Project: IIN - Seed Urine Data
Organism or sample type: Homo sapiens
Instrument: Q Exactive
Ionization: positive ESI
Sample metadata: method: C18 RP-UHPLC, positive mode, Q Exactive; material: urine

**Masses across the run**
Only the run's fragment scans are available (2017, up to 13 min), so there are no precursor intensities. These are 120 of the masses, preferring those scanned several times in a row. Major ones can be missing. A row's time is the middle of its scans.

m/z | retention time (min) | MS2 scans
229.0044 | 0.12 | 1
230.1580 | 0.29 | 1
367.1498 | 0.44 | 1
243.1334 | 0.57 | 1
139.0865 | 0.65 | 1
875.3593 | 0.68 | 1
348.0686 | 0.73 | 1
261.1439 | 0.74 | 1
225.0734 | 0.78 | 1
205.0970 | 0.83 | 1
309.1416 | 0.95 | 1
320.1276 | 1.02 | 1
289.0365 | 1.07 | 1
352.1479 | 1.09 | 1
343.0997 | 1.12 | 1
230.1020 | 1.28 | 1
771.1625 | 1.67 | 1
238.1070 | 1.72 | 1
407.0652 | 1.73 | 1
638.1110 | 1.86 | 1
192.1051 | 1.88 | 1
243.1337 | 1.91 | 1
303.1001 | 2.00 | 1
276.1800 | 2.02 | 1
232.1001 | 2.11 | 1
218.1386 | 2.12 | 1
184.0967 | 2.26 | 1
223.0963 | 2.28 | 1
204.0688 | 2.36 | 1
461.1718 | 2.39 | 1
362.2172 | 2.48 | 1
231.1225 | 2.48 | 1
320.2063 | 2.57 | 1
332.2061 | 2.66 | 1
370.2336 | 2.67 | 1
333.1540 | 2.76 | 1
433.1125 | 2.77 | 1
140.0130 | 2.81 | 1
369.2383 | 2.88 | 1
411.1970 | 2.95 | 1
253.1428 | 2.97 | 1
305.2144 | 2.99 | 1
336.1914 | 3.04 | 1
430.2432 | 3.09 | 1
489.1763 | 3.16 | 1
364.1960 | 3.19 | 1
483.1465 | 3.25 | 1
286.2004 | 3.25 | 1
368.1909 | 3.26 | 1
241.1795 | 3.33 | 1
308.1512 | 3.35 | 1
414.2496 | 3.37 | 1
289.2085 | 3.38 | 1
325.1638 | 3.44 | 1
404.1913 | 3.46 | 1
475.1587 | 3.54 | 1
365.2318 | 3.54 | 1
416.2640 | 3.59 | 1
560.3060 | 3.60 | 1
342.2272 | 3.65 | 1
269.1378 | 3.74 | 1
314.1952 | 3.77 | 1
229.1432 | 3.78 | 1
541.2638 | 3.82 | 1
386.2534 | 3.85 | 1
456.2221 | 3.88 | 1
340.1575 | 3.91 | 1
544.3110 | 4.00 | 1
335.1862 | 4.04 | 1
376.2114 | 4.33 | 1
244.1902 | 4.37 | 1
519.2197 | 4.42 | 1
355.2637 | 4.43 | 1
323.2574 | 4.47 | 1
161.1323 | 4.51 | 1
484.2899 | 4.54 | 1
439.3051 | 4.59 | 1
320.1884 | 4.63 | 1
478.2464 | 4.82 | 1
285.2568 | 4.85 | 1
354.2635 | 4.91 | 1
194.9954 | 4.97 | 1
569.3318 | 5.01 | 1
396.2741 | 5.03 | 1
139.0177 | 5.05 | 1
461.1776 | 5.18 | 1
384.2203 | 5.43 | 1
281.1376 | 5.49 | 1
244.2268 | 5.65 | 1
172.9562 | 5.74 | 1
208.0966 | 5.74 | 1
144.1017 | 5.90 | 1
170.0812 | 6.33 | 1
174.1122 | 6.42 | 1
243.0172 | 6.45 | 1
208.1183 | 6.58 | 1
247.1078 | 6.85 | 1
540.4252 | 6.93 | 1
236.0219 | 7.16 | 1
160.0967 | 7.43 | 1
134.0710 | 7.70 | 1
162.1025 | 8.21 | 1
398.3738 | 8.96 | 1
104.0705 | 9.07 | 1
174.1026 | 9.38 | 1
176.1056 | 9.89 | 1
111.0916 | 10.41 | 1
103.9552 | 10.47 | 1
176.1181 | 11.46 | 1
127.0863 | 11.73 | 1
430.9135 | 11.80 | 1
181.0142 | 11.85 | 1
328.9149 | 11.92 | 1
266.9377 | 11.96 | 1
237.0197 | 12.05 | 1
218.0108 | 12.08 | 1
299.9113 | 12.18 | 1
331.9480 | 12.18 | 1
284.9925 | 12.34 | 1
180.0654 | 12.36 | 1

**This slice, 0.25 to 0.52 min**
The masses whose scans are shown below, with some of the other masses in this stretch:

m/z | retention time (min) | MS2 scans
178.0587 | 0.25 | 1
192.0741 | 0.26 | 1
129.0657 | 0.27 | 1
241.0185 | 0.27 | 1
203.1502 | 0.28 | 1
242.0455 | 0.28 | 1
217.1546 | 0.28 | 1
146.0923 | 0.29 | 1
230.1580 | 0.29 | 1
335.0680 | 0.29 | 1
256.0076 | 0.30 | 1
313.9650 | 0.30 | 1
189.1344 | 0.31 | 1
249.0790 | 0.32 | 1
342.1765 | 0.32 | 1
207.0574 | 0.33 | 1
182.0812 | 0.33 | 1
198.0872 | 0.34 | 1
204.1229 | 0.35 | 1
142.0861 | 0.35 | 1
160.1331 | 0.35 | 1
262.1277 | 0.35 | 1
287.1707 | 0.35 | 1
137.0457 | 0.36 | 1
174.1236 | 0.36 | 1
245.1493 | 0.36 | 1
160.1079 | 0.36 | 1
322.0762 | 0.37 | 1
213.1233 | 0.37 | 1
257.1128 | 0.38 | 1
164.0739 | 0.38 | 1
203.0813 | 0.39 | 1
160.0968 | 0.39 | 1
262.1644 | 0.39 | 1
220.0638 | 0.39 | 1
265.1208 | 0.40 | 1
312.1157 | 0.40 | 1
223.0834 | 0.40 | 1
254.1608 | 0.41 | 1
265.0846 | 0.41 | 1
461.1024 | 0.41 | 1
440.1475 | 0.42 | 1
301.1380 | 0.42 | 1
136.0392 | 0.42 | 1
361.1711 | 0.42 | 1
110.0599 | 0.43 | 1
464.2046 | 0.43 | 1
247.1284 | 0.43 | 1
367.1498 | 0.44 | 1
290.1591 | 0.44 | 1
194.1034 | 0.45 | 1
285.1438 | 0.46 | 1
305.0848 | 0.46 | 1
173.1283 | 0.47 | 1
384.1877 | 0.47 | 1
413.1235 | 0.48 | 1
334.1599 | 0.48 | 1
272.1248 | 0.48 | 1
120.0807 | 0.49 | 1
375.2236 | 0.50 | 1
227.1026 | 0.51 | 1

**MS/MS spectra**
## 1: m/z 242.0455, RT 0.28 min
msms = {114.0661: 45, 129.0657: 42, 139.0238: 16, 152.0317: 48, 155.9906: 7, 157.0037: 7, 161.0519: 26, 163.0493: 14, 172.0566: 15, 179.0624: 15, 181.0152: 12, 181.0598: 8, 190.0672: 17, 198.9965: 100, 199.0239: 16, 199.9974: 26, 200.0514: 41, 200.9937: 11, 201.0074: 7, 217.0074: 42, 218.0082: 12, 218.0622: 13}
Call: Best ion formula, uncertain: C8H13NNaO4S+. This scan alone may not settle the call. Much of the strong signal is not assigned to this ion.

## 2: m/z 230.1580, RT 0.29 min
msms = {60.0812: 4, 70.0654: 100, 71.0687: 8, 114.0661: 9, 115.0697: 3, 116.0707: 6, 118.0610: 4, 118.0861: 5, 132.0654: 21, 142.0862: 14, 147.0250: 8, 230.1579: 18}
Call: The ion is C11H21N2O3+. The selected precursor is its M+1 isotope peak.

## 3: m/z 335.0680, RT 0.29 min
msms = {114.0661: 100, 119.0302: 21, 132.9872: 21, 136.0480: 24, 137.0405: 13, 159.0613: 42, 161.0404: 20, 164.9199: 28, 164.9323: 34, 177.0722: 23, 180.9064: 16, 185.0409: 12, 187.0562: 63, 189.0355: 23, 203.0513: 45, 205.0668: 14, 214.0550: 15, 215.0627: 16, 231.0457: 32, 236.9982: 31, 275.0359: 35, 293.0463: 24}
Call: Low-mass fragments fit 114.0661 C4H8N3O+. Formula: undetermined. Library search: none.

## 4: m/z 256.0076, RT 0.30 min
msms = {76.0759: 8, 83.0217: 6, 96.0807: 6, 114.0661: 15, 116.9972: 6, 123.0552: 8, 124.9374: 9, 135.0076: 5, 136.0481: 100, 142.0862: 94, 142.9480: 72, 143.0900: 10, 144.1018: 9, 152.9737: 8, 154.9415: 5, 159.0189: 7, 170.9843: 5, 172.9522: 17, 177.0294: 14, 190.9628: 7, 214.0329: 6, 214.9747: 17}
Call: Formula: undetermined. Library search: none.

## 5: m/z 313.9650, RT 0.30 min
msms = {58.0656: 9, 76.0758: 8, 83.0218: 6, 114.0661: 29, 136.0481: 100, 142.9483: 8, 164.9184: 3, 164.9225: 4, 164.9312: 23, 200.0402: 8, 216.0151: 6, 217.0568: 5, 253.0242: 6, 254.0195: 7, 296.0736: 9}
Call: Low-mass fragments fit 76.0758 C3H10NO+, 58.0656 C3H8N+. Formula: undetermined. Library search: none.

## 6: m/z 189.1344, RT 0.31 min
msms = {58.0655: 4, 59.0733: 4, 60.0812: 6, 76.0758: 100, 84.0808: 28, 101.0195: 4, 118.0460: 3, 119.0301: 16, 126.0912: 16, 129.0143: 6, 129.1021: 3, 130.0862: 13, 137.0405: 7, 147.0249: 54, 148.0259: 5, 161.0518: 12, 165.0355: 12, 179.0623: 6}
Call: Best ion formula, uncertain: C7H17N4O2+.
Peak assignments: 58.0655: C3H8N+ (loss of C4H9N3O2); 60.0812: C3H10N+ (loss of C4H7N3O2); 76.0758: C3H10NO+ (loss of C4H7N3O); 84.0808: C5H10N+ (loss of C2H7N3O2); 130.0862: C6H12NO2+ (loss of CH5N3)

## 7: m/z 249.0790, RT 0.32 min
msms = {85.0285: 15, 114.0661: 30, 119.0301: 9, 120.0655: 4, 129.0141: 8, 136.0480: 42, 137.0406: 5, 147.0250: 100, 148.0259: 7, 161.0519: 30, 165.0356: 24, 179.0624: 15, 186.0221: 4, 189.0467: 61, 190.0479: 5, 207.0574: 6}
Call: Low-mass fragments fit 85.0285 C4H5O2+. Formula: undetermined. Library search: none.

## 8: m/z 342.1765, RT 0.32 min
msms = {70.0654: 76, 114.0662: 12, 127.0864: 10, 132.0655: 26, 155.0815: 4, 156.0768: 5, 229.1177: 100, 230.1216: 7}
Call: Best ion formula, uncertain: C14H24N5O5+.
Peak assignments: 70.0654: C4H8N+; 114.0662: C4H8N3O+; 127.0864: C6H11N2O+; 132.0655: C5H10NO3+; 155.0815: C7H11N2O2+ (loss of C7H13N3O3); 156.0768: C6H10N3O2+ (loss of C8H14N2O3); 229.1177: C10H17N2O4+ (loss of C4H7N3O)

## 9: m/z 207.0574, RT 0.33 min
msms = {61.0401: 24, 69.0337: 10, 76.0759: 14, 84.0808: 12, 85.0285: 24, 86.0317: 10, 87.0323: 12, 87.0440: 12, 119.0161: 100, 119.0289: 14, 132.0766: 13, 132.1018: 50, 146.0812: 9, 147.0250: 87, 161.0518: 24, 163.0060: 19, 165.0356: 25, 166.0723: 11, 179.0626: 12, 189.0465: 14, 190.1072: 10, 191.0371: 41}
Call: Mass differences fit H2O to 189.0465, CO to 179.0626, CH2O2 to 161.0518. Low-mass fragments fit 146.0812 C6H12NO3+, 69.0337 C4H5O+. Formula: undetermined. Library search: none.

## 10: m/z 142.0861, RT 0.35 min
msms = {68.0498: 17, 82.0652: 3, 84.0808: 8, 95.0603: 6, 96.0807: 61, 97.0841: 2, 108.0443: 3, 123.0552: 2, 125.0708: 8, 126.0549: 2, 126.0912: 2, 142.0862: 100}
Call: Likely formula C7H11NO2 ([M+H]+, ion C7H12NO2+). Class: Carboxylic acids and derivatives.
Peak assignments: 68.0498: C4H6N+ (loss of C3H6O2); 82.0652: C5H8N+ (loss of C2H4O2); 84.0808: C5H10N+ (loss of C2H2O2); 96.0807: C6H10N+ (loss of CH2O2); 108.0443: C6H6NO+; 126.0549: C6H8NO2+ (loss of CH4); 142.0862: C7H12NO2+ (precursor)

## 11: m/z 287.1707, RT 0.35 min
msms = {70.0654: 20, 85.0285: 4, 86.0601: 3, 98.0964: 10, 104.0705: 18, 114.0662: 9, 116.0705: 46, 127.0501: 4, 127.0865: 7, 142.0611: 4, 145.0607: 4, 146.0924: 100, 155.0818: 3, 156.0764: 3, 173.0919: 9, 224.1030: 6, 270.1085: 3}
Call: Low-mass fragments fit 173.0919 C7H13N2O3+, 146.0924 C5H12N3O2+, 127.0865 C6H11N2O+, 116.0705 C5H10NO2+, 114.0662 C4H8N3O+, 104.0705 C4H10NO2+, 98.0964 C6H12N+, 70.0654 C4H8N+. Possible markers: 70.0654 (proline immonium). Tentative formulas, best first: C12H23N4O4+ 0.47. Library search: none.

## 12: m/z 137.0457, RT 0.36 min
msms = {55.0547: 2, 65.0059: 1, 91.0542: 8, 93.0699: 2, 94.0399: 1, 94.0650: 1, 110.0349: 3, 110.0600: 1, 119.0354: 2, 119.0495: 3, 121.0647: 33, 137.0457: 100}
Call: The ion is C5H5N4O+.

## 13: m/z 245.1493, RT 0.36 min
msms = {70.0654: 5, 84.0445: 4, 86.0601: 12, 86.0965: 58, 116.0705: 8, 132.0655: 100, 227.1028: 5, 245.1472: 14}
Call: [M+H]+ of C11H20N2O4; a weak lead is CC(C)CC(N)C(=O)N1CC(O)CC1C(=O)O or something close to it. Class: Carboxylic acids and derivatives.
Peak assignments: 70.0654: C4H8N+ (loss of C7H13NO4); 86.0601: C4H8NO+ (loss of C7H13NO3); 86.0965: C5H12N+ (loss of C6H9NO4); 116.0705: C5H10NO2+ (loss of C6H11NO2); 132.0655: C5H10NO3+ (loss of C6H11NO); 245.1472: C11H21N2O4+ (precursor)

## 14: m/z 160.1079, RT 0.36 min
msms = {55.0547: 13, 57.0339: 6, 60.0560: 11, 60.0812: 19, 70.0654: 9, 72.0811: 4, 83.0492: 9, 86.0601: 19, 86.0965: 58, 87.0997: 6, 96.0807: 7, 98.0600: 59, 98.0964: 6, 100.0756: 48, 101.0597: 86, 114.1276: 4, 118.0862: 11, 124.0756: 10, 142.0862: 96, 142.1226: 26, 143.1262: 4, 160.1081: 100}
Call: Likely formula C6H13N3O2 ([M+H]+, ion C6H14N3O2+).
Peak assignments: 55.0547: C4H7+ (loss of C2H7N3O2); 57.0339: C3H5O+ (loss of C3H9N3O); 60.0812: C3H10N+ (loss of C3H4N2O2); 70.0654: C4H8N+ (loss of C2H6N2O2); 72.0811: C4H10N+ (loss of C2H4N2O2); 83.0492: C5H7O+ (loss of CH7N3O); 86.0601: C4H8NO+ (loss of C2H6N2O); 86.0965: C5H12N+ (loss of CH2N2O2); 98.0600: C5H8NO+ (loss of CH6N2O); 100.0756: C5H10NO+ (loss of CH4N2O); 101.0597: C5H9O2+ (loss of CH5N3); 118.0862: C5H12NO2+ (loss of CH2N2); 160.1081: C6H14N3O2+ (precursor)
Ranked candidates for C6H13N3O2 [M+H]+: delta-guanidinovaleric acid, N=C(N)NCCCCC(=O)O 14%; something else 86%

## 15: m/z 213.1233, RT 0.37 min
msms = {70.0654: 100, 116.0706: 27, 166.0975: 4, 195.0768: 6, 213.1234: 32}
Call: Likely Pro-Pro, O=C(O)C1CCCN1C(=O)C1CCCN1 or a close isomer (C10H16N2O3, [M+H]+). Class: Carboxylic acids and derivatives.
Peak assignments: 70.0654: C4H8N+ (loss of C6H9NO3); 116.0706: C5H10NO2+ (loss of C5H7NO); 213.1234: C10H17N2O3+ (precursor)

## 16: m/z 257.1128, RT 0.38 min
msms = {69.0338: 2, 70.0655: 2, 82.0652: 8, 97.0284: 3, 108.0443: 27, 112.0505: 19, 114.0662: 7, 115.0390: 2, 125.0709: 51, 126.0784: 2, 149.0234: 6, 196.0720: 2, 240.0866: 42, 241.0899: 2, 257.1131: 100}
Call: Likely formula C11H16N2O5 ([M+H]+, ion C11H17N2O5+).
Peak assignments: 82.0652: C5H8N+ (loss of C6H9NO5); 97.0284: C5H5O2+ (loss of C6H12N2O3); 108.0443: C6H6NO+ (loss of C5H11NO4); 125.0709: C6H9N2O+ (loss of C5H8O4); 149.0234: C8H5O3+; 240.0866: C11H14NO5+ (loss of NH3); 257.1131: C11H17N2O5+ (precursor)
Ranked candidates for C11H16N2O5 [M+H]+: 1-(beta-Ribofuranosyl)-1,4-dihydronicotinamide, NC(=O)C1=CN(C2OC(CO)C(O)C2O)C=CC1 45%; something else 55%

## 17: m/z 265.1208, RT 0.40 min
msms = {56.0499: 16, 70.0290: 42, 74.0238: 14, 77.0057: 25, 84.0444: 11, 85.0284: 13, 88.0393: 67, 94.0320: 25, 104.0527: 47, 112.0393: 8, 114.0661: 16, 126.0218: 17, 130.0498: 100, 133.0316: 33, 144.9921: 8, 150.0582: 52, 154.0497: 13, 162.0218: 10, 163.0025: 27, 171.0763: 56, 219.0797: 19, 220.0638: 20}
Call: Best ion formula, uncertain: C10H21N2O4S+. The call may need more than this one scan.
Peak assignments: 56.0499: C3H6N+; 70.0290: C3H4NO+ (loss of C7H17NO3S); 74.0238: C2H4NO2+ (loss of C8H17NO2S); 77.0057: C2H5OS+ (loss of C8H16N2O3); 84.0444: C4H6NO+ (loss of C6H15NO3S); 85.0284: C4H5O2+ (loss of C6H16N2O2S); 88.0393: C3H6NO2+ (loss of C7H15NO2S); 94.0320: C2H8NOS+ (loss of C8H13NO3); 104.0527: C4H10NS+ (loss of C6H11NO4); 112.0393: C5H6NO2+; 126.0218: C2H8NO3S+ (loss of C8H13NO); 130.0498: C5H8NO3+ (loss of C5H13NOS); 133.0316: C5H9O2S+ (loss of C5H12N2O2); 150.0582: C5H12NO2S+ (loss of C5H9NO2); 154.0497: C7H8NO3+; 162.0218: C5H8NO3S+ (loss of C5H13NO); 171.0763: C7H11N2O3+; 219.0797: C8H15N2O3S+ (loss of C2H6O); 220.0638: C8H14NO4S+ (loss of C2H7N)

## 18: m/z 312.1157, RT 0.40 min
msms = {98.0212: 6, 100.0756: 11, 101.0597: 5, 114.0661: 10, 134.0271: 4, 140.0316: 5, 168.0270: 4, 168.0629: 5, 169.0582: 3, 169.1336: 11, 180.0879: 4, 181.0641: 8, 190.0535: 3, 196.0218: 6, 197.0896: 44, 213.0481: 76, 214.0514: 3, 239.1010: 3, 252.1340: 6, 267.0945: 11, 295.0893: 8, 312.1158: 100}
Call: Likely formula C11H19N3O6 ([M+Na]+, ion C11H19N3NaO6+). This scan alone may not settle the call.
Peak assignments: 98.0212: C2H5NNaO2+; 100.0756: C5H10NO+; 101.0597: C5H9O2+; 114.0661: C4H8N3O+ (loss of C7H11NaO5); 140.0316: C4H7NNaO3+ (loss of C7H12N2O3); 168.0270: C5H7NNaO4+ (loss of C6H12N2O2); 168.0629: C6H11NNaO3+ (loss of C5H8N2O3); 169.0582: C5H10N2NaO3+ (loss of C6H9NO3); 169.1336: C9H17N2O+ (loss of C2H2NNaO5); 196.0218: C6H7NNaO5+ (loss of C5H12N2O); 197.0896: C7H14N2NaO3+ (loss of C4H5NO3); 213.0481: C6H10N2NaO5+ (loss of C5H9NO); 267.0945: C10H16N2NaO5+ (loss of CH3NO); 295.0893: C11H16N2NaO6+ (loss of NH3); 312.1158: C11H19N3NaO6+ (precursor)

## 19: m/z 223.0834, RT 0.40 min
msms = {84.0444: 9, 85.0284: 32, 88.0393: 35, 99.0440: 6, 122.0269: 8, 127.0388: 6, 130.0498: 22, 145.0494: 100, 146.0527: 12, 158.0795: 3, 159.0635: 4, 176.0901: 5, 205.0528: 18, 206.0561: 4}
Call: Low-mass fragments fit 130.0498 C5H8NO3+, 99.0440 C5H7O2+, 88.0393 C3H6NO2+, 85.0284 C4H5O2+, 84.0444 C4H6NO+. Formula: undetermined. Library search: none.

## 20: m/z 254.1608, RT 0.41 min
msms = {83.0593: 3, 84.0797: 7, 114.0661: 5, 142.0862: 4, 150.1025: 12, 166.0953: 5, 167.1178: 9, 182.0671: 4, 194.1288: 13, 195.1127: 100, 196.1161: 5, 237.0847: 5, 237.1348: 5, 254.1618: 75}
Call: [M+H]+ of C11H19N5O2; a weak lead is Verpacamide A, NC(N)=NCCCC1NC(=O)C2CCCN2C1=O or something close to it. Class: Carboxylic acids and derivatives.
Peak assignments: 114.0661: C4H8N3O+ (loss of C7H12N2O); 142.0862: C7H12NO2+ (loss of C4H8N4); 150.1025: C8H12N3+ (loss of C3H8N2O2); 167.1178: C9H15N2O+ (loss of C2H5N3O); 182.0671: C6H8N5O2+ (loss of C5H12); 194.1288: C10H16N3O+ (loss of CH4N2O); 195.1127: C10H15N2O2+ (loss of CH5N3); 237.1348: C11H17N4O2+ (loss of NH3); 254.1618: C11H20N5O2+ (precursor)

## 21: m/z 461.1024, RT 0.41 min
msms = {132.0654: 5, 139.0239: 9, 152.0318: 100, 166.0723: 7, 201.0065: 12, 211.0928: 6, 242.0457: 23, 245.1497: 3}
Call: Best ion formula, uncertain: C16H26N2NaO8S2+. Class: Carboxylic acids and derivatives.
Peak assignments: 132.0654: C5H10NO3+; 152.0318: C5H7NNaO3+; 166.0723: C6H16NS2+
Ranked candidates for C8H13NO4S [2M+Na]+: N-acetylalliin, C=CCS(=O)CC(NC(C)=O)C(=O)O 22%; something else 78%

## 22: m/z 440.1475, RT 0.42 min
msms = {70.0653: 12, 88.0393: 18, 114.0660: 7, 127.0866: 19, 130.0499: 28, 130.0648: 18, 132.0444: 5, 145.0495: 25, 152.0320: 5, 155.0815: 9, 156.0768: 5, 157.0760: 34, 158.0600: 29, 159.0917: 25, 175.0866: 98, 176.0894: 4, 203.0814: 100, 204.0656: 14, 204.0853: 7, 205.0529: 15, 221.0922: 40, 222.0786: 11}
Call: Tentative formulas, best first: C19H26N3O7S+ 0.68. Top candidate: [M+H]+ of C19H25N3O7S. Assuming C19H26N3O7S+: fragments: 221.0922 C11H13N2O3+, 205.0529 C8H13O4S+, 204.0656 C11H10NO3+, 203.0814 C11H11N2O2+, 175.0866 C10H11N2O+, 159.0917 C10H11N2+, 158.0600 C10H8NO+, 157.0760 C10H9N2+, 156.0768 C6H10N3O2+, 155.0815 C7H11N2O2+, 145.0495 C6H9O4+, 132.0444 C8H6NO+, 130.0648 C9H8N+, 130.0499 C5H8NO3+, 127.0866 C6H11N2O+, 114.0660 C4H8N3O+, 88.0393 C3H6NO2+, 70.0653 C4H8N+. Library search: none.

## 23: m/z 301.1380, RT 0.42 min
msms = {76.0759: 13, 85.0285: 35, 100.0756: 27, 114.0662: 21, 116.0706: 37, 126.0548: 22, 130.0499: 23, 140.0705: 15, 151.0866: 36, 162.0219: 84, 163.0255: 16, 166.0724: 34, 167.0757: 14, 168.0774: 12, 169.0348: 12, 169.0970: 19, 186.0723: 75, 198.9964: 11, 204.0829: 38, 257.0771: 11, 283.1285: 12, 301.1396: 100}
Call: Mass differences fit H2O to 283.1285, C5H8O4 to 169.0970. Low-mass fragments fit 169.0970 C8H13N2O2+, 166.0724 C6H8N5O+, 151.0866 C8H11N2O+, 140.0705 C7H10NO2+, 130.0499 C5H8NO3+, 126.0548 C6H8NO2+, 116.0706 C5H10NO2+, 114.0662 C4H8N3O+, 100.0756 C5H10NO+, 85.0285 C4H5O2+, 76.0759 C3H10NO+. Formula: undetermined. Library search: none.

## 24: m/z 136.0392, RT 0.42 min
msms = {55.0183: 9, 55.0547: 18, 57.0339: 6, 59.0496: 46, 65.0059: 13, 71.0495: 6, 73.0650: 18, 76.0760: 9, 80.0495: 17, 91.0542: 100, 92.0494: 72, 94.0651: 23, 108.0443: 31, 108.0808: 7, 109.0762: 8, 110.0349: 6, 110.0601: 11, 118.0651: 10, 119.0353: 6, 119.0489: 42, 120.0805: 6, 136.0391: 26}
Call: Best ion formula, uncertain: C7H6NO2+.

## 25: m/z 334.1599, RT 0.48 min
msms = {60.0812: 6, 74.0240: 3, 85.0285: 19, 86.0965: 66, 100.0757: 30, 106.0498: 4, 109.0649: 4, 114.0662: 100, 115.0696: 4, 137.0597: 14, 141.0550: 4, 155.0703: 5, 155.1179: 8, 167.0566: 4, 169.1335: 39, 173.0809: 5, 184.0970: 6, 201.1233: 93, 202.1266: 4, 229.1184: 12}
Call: Likely formula C13H23N3O7 ([M+H]+, ion C13H24N3O7+).
Peak assignments: 60.0812: C3H10N+; 85.0285: C4H5O2+; 86.0965: C5H12N+; 100.0757: C5H10NO+; 109.0649: C7H9O+; 114.0662: C4H8N3O+; 137.0597: C8H9O2+ (loss of C5H15N3O5); 155.0703: C8H11O3+ (loss of C5H13N3O4); 155.1179: C8H15N2O+ (loss of C5H9NO6); 169.1335: C9H17N2O+ (loss of C4H7NO6); 173.0809: C8H13O4+ (loss of C5H11N3O3); 184.0970: C9H14NO3+ (loss of C4H10N2O4); 201.1233: C9H17N2O3+ (loss of C4H7NO4); 229.1184: C10H17N2O4+ (loss of C3H7NO3)

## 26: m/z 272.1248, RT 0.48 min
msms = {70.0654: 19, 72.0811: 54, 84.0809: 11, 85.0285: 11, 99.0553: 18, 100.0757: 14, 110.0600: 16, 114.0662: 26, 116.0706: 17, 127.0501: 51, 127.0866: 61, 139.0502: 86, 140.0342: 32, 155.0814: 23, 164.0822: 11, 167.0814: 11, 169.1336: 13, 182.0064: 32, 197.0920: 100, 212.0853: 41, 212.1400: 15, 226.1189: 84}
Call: Best ion formula, uncertain: C11H18N3O5+. This scan alone may not settle the call.
Peak assignments: 70.0654: C4H8N+; 72.0811: C4H10N+; 84.0809: C5H10N+ (loss of C6H8N2O5); 85.0285: C4H5O2+ (loss of C7H13N3O3); 99.0553: C4H7N2O+ (loss of C7H11NO4); 100.0757: C5H10NO+ (loss of C6H8N2O4); 110.0600: C6H8NO+ (loss of C5H10N2O4); 114.0662: C4H8N3O+ (loss of C7H10O4); 116.0706: C5H10NO2+ (loss of C6H8N2O3); 127.0501: C5H7N2O2+ (loss of C6H11NO3); 127.0866: C6H11N2O+ (loss of C5H7NO4); 139.0502: C6H7N2O2+ (loss of C5H11NO3); 140.0342: C6H6NO3+ (loss of C5H12N2O2); 155.0814: C7H11N2O2+ (loss of C4H7NO3); 164.0822: C8H10N3O+ (loss of C3H8O4); 167.0814: C8H11N2O2+ (loss of C3H7NO3); 169.1336: C9H17N2O+ (loss of C2HNO4); 197.0920: C9H13N2O3+ (loss of C2H5NO2); 226.1189: C10H16N3O3+ (loss of CH2O2)

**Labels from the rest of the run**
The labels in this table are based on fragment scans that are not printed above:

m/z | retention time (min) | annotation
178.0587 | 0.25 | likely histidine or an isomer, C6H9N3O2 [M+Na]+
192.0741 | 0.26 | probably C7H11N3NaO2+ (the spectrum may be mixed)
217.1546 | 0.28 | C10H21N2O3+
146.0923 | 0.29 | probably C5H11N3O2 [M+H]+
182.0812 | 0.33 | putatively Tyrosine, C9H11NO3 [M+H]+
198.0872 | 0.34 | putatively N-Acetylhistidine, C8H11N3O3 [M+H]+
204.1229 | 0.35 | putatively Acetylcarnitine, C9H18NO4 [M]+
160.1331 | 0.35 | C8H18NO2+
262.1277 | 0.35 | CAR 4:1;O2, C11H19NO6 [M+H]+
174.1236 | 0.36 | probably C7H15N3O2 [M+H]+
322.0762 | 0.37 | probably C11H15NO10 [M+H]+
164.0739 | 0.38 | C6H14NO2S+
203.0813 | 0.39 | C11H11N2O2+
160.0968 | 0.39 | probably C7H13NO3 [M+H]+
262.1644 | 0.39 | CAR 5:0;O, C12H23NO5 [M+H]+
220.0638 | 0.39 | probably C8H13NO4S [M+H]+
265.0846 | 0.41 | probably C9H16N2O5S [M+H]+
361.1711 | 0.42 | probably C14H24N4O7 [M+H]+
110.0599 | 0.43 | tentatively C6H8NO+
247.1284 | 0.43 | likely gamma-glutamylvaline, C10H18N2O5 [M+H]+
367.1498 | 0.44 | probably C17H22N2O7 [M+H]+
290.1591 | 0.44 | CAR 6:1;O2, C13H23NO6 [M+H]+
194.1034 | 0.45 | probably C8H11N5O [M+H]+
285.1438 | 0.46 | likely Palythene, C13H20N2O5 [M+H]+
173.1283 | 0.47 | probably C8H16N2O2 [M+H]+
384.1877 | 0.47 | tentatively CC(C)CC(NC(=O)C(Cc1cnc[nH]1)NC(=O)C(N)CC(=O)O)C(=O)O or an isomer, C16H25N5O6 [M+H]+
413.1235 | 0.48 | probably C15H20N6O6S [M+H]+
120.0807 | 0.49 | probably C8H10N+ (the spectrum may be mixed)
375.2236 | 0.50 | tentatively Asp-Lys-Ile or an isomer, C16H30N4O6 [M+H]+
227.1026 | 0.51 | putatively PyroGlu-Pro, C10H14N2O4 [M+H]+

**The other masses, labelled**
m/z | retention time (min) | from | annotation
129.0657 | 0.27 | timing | probably [M+H-NH3]+ of the molecule that gives 146.0923 (C5H11N3O2)
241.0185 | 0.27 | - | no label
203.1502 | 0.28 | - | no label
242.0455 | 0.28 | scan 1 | tentatively C8H13NNaO4S+ (the spectrum may be mixed)
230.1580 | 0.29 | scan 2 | perhaps an isotope peak of C11H21N2O3+
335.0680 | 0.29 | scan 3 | no label
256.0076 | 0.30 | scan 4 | no label
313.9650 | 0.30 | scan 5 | no label
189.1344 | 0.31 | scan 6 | tentatively C7H17N4O2+
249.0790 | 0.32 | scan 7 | no label
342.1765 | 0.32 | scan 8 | tentatively C14H24N5O5+
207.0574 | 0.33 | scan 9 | no label
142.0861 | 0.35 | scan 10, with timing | probably [M+H-H2O]+ of the molecule that gives 160.0968 (C7H13NO3)
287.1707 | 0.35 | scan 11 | no label
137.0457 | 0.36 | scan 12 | probably C5H5N4O+
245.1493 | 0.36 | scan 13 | tentatively CC(C)CC(N)C(=O)N1CC(O)CC1C(=O)O or an isomer, C11H20N2O4 [M+H]+
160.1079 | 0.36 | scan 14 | probably C6H13N3O2 [M+H]+
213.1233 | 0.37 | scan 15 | likely Pro-Pro or an isomer, C10H16N2O3 [M+H]+
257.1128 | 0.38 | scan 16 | probably C11H16N2O5 [M+H]+
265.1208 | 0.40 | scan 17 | tentatively C10H21N2O4S+
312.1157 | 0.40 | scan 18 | probably C11H19N3O6 [M+Na]+
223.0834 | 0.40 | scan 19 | no label
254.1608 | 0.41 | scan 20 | tentatively Verpacamide A or an isomer, C11H19N5O2 [M+H]+
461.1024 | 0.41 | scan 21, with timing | probably [2M+Na]+ of the molecule that gives 220.0638 (C8H13NO4S)
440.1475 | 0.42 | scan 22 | no label
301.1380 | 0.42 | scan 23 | no label
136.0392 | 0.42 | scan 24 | tentatively C7H6NO2+
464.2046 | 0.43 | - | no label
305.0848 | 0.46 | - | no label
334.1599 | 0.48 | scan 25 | probably C13H23N3O7 [M+H]+
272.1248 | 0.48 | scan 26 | tentatively C11H18N3O5+

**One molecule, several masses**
- At 0.29 min, 2 masses probably come from one molecule, C5H11N3O2: 146.0923 [M+H]+ and 129.0657 [M+H-NH3]+.
- At 0.39 min, 2 masses probably come from one molecule, C7H13NO3: 160.0968 [M+H]+ and 142.0861 [M+H-H2O]+.
- At 0.39 min, 2 masses probably come from one molecule, C8H13NO4S: 220.0638 [M+H]+ and 461.1024 [2M+Na]+.